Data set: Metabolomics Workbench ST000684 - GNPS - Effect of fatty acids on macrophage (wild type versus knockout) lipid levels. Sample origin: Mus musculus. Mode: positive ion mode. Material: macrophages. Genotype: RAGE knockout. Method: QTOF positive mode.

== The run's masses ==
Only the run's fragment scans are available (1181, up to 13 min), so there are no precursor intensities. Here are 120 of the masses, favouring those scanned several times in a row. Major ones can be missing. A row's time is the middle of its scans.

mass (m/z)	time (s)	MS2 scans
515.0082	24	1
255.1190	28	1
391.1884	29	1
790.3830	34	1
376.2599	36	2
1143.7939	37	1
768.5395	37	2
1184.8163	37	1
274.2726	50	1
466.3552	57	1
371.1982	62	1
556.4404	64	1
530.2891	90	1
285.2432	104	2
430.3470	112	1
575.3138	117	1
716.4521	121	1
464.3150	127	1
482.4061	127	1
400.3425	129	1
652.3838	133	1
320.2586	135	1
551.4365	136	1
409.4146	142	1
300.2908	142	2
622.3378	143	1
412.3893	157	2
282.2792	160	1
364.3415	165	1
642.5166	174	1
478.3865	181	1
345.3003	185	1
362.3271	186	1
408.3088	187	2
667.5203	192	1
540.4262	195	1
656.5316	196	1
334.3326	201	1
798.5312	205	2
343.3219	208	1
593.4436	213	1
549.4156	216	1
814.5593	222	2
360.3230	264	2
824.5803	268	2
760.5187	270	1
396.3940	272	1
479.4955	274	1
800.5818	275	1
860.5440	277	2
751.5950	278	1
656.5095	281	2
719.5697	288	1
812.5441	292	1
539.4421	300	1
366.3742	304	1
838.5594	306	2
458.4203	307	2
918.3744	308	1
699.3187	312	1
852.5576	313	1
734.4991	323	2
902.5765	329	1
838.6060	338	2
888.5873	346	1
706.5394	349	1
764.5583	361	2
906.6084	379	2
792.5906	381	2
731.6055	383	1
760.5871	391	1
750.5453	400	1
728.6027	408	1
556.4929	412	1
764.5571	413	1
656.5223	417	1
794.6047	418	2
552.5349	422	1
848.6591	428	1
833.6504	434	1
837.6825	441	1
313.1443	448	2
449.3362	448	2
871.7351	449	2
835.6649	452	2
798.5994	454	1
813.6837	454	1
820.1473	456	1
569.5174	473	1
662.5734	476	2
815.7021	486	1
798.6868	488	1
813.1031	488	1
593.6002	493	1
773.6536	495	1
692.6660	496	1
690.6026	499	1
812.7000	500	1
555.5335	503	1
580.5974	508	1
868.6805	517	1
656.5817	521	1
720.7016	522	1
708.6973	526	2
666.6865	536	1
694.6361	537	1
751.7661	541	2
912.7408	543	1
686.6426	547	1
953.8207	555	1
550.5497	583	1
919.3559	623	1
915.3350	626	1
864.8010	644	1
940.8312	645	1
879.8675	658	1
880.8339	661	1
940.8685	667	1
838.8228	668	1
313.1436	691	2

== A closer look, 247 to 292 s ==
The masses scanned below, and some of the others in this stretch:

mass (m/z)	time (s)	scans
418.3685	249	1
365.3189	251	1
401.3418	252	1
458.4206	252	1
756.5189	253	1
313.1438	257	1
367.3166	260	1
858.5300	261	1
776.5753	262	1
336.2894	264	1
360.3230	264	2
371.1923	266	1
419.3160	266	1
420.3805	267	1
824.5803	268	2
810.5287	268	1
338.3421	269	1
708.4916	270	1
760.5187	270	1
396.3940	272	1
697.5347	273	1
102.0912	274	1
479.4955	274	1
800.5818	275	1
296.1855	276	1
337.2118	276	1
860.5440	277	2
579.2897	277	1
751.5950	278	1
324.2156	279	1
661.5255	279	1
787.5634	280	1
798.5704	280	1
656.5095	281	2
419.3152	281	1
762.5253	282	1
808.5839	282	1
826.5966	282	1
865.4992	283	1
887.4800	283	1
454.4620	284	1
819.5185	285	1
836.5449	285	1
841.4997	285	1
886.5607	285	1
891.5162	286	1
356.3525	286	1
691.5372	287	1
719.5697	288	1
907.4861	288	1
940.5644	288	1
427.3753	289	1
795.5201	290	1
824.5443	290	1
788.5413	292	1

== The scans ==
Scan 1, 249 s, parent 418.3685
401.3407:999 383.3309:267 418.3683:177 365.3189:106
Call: Composition C27H48NO2+; not identified further. (p = 1.00).
Peaks: 418.3683 C27H48NO2+ precursor | 401.3407 C27H45O2+ (NH3 lost) | 383.3309 C27H43O+ (H2O + NH3 lost) | 365.3189 C27H41+ (2 H2O + NH3 lost)

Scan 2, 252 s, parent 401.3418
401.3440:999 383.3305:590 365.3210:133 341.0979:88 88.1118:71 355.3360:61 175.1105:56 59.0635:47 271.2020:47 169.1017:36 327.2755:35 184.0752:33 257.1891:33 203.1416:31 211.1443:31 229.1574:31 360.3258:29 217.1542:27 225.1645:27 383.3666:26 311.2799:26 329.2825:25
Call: Ion C27H45O2+, likely [M+H]+ of C27H44O2; structure open. (p = 0.90).
Peaks: 401.3440 C27H45O2+ precursor | 383.3305 C27H43O+ (H2O lost) | 365.3210 C27H41+ (2 H2O lost) | 355.3360 C26H43+ (CH2O2 lost) | 329.2825 C23H37O+ (C4H8O lost) | 257.1891 C18H25O+ | 229.1574 C16H21O+ | 169.1017 C13H13+
Possible structures for C27H44O2 [M+H]+ (probability): alfacalcidol, C=C1C(=CC=C2CCCC3(C)C2CCC3C(C)CCCC(C)C)CC(O)CC1O 35% | cholesta-5,7-dien-3beta,25-diol, CC(CCCC(C)(C)O)C1CCC2C3=CC=C4CC(O)CCC4(C)C3CCC21C 7% | 7-Dehydrocholesterol 5,6-oxide, CC(C)CCCC(C)C1CCC2C3=CC4OC45CC(O)CCC5(C)C3CCC21C 6% | something else 52%

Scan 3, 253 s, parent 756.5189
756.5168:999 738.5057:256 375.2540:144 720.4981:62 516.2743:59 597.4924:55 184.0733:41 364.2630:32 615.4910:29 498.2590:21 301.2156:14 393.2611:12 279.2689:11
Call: Composition C41H75NO9P+; not identified further. (p = 0.98). Class: Glycerophospholipids.
Peaks: 756.5168 C41H75NO9P+ precursor | 738.5057 C41H73NO8P+ (H2O lost) | 720.4981 C41H71NO7P+ (2 H2O lost) | 615.4910 C39H68O3P+ | 516.2743 C25H43NO8P+ | 498.2590 C25H41NO7P+ | 393.2611 C23H37O5+ | 375.2540 C23H35O4+ | 301.2156 C20H29O2+ | 279.2689 C19H35O+ | 184.0733 C5H15NO4P+

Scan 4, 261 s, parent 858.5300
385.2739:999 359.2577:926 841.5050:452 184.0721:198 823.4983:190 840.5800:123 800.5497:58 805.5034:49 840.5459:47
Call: Ion formula probably C48H77NO10P+.
Peaks: 841.5050 C48H74O10P+ (NH3 lost) | 805.5034 C45H74O10P+ (C3H3N lost) | 385.2739 C25H37O3+ | 359.2577 C23H35O3+

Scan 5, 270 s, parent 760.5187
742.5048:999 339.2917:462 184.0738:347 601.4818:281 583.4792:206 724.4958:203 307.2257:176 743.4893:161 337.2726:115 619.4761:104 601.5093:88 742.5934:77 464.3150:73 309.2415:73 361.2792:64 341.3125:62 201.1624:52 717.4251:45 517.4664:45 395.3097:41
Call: Neutral losses: NH3 to 743.4893, H2O to 742.5048, 2 H2O to 724.4958.

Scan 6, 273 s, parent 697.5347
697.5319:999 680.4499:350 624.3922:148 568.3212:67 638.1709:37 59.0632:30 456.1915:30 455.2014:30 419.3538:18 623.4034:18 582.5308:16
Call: Composition C39H73N2O8+; not identified further. This ion alone may not settle the call.

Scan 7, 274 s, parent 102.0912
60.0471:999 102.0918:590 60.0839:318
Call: Ion formula probably C5H12NO+.

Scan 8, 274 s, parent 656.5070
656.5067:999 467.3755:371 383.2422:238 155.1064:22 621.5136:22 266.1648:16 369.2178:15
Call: Ion formula probably C37H70NO8+.
Peaks: 656.5067 C37H70NO8+ precursor | 467.3755 C28H51O5+ | 383.2422 C21H35O6+ | 155.1064 C9H15O2+

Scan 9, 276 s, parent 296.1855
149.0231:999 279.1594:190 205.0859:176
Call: [M+NH4]+ of C16H22O4; probably Dibutyl phthalate, CCCCOC(=O)c1ccccc1C(=O)OCCCC or a near isomer. (p = 0.90). Class: Benzene and substituted derivatives.
Peaks: 279.1594 C16H23O4+ (NH3 lost) | 149.0231 C8H5O3+
Possible structures for C16H22O4 [M+NH4]+ (probability): Dibutyl phthalate, CCCCOC(=O)c1ccccc1C(=O)OCCCC 45% | Diisobutyl phthalate, CC(C)COC(=O)c1ccccc1C(=O)OCC(C)C 3% | something else 52%

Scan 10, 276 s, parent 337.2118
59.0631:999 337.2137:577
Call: Ion formula probably C18H29N2O4+. This ion alone may not settle the call. Much of the strong signal is not assigned to this ion.

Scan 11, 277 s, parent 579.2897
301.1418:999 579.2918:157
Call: Ion formula probably C32H44NaO8+. (p = 0.82)

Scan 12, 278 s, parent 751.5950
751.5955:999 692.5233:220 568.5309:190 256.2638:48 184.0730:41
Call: A weak lead: SM 35:0;O4, C40H83N2O8P, [M+H]+. (p = 0.57).
Peaks: 751.5955 C40H84N2O8P+ precursor | 692.5233 C37H75NO8P+ (C3H9N lost) | 568.5309 C35H70NO4+ | 256.2638 C16H34NO+ | 184.0730 C5H15NO4P+

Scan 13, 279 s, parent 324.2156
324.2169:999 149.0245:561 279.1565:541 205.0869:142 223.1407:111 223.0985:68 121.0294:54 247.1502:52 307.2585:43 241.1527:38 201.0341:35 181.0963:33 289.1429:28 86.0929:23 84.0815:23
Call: Ion formula probably C18H30NO4+. A better scan would help confirm this.

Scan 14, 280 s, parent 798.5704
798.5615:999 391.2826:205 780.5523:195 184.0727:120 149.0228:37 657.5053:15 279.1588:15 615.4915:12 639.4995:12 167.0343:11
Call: Ion C44H81NO9P+, likely [M+H]+ of C44H80NO9P; structure open. A better scan would help confirm this. (p = 0.78).
Peaks: 798.5615 C44H81NO9P+ precursor | 780.5523 C44H79NO8P+ (H2O lost) | 615.4915 C39H68O3P+ | 391.2826 C24H39O4+ | 279.1588 C16H23O4+ | 184.0727 C5H15NO4P+ | 167.0343 C8H7O4+ | 149.0228 C8H5O3+

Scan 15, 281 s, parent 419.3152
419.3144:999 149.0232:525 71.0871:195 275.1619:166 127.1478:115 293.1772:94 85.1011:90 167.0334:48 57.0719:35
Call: Ion formula probably C26H43O4+. This spectrum alone may not be enough to confirm it. (p = 0.77).
Peaks: 419.3144 C26H43O4+ precursor | 167.0334 C8H7O4+ | 149.0232 C8H5O3+ | 127.1478 C9H19+ | 85.1011 C6H13+

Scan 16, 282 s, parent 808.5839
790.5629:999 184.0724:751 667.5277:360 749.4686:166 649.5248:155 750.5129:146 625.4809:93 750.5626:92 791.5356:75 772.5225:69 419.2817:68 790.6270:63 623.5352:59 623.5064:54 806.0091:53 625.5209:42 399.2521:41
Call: Fragments are those of a phosphatidylcholine. Mass fits PC 38:5, C46H82NO8P, as [M+H]+.
Peaks: 625.5209 C41H69O4+ | 184.0724 C5H15NO4P+

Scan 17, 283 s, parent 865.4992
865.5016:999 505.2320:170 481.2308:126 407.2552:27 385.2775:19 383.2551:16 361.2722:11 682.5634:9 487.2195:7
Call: Ion formula probably C48H75NaO10P+.
Peaks: 865.5016 C48H75NaO10P+ precursor | 487.2195 C25H37NaO6P+ | 481.2308 C23H39NaO7P+

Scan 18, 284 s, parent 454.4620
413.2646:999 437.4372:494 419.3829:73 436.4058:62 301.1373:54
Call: Ion formula probably C29H60NO2+. Much of the strong signal is not assigned to this ion.

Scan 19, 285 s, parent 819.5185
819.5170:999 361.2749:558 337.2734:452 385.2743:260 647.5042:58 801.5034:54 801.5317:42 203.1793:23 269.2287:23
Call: Ion C46H76O10P+, likely [M+H]+ of C46H75O10P; structure open. (p = 0.87).
Peaks: 819.5170 C46H76O10P+ precursor | 801.5034 C46H74O9P+ (H2O lost) | 385.2743 C25H37O3+ | 361.2749 C23H37O3+ | 337.2734 C21H37O3+ | 203.1793 C15H23+

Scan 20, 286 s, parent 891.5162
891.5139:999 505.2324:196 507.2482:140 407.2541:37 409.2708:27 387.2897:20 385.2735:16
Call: Ion formula probably C50H77NaO10P+.
Peaks: 891.5139 C50H77NaO10P+ precursor | 387.2897 C25H39O3+

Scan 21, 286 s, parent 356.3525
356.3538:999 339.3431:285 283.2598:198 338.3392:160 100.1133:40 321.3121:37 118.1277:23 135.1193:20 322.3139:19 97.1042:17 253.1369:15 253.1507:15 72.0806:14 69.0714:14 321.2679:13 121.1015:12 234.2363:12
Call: Ion formula probably C22H46NO2+. This spectrum alone may not be enough to confirm it.

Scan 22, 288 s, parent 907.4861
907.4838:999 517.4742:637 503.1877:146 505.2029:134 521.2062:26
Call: Ion formula probably C50H77KO10P+.

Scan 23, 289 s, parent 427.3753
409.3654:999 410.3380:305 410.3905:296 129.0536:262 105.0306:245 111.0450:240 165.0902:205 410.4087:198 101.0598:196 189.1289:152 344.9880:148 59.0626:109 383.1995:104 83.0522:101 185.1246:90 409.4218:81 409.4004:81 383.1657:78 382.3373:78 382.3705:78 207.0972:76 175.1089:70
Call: Neutral losses: H2O to 409.3654. By mass alone: 111.0450 C6H7O2+.

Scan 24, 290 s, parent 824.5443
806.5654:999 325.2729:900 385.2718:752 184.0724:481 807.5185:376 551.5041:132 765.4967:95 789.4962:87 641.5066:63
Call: Ion formula probably C45H79NO10P+. (p = 0.86). Class: Glycerophospholipids.
Peaks: 807.5185 C45H76O10P+ (NH3 lost) | 641.5066 C41H70O3P+ | 551.5041 C35H67O4+ | 325.2729 C20H37O3+ | 184.0724 C5H15NO4P+

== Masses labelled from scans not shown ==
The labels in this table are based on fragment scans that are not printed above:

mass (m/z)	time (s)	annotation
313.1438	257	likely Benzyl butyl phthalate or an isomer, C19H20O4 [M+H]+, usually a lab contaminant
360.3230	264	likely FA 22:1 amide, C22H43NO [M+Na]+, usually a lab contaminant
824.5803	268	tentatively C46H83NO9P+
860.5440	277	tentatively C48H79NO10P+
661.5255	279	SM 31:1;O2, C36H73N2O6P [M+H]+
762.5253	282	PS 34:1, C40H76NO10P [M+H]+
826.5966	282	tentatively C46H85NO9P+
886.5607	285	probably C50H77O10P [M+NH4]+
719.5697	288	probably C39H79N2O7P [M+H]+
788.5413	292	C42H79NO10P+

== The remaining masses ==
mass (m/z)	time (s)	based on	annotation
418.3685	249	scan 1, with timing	probably [M+NH4]+ of the molecule that gives 401.3418 (C27H44O2)
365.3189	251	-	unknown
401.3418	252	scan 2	probably C27H44O2 [M+H]+
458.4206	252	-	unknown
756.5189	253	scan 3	C41H75NO9P+
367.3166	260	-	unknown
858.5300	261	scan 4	tentatively C48H77NO10P+
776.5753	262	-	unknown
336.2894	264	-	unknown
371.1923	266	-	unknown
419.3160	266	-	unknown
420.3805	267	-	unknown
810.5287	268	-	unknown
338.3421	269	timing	probably [M+H]+ of the molecule that gives 360.3230 (likely FA 22:1 amide), usually a lab contaminant
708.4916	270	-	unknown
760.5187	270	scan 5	unknown
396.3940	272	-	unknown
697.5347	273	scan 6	probably C39H73N2O8+
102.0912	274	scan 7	tentatively C5H12NO+
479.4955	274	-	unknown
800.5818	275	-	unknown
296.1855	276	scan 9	likely Dibutyl phthalate or an isomer, C16H22O4 [M+NH4]+, usually a lab contaminant
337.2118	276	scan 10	tentatively C18H29N2O4+ (the spectrum may be mixed)
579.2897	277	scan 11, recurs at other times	tentatively C32H44NaO8+ (perhaps background, or a peak's tail)
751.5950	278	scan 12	tentatively SM 35:0;O4, C40H83N2O8P [M+H]+
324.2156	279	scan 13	tentatively C18H30NO4+
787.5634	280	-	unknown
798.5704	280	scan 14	probably C44H80NO9P [M+H]+
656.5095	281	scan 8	tentatively C37H70NO8+
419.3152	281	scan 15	tentatively C26H43O4+
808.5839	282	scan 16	PC 38:5, C46H82NO8P [M+H]+
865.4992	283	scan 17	tentatively C48H75NaO10P+
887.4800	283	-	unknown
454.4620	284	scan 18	tentatively C29H60NO2+ (the spectrum may be mixed)
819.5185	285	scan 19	probably C46H75O10P [M+H]+
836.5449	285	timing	probably [M+NH4]+ of the molecule that gives 819.5185 (C46H75O10P)
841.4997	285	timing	probably [M+Na]+ of the molecule that gives 819.5185 (C46H75O10P)
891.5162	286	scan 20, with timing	probably [M+Na]+ of the molecule that gives 886.5607 (C50H77O10P)
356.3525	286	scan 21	tentatively C22H46NO2+
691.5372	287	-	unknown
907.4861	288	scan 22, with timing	probably [M+K]+ of the molecule that gives 886.5607 (C50H77O10P)
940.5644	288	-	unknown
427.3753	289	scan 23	unknown
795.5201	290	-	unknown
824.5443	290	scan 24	tentatively C45H79NO10P+

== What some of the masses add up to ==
- At 252 s, 2 masses probably come from one molecule, C27H44O2: 401.3418 [M+H]+ and 418.3685 [M+NH4]+.
- At 264 s, 2 masses probably come from one molecule, likely FA 22:1 amide (C22H43NO), usually a lab contaminant: 360.3230 [M+Na]+ and 338.3421 [M+H]+.
- At 285 s, 3 masses probably come from one molecule, C46H75O10P: 819.5185 [M+H]+, 841.4997 [M+Na]+ and 836.5449 [M+NH4]+.
- At 285 s, 3 masses probably come from one molecule, C50H77O10P: 886.5607 [M+NH4]+, 891.5162 [M+Na]+ and 907.4861 [M+K]+.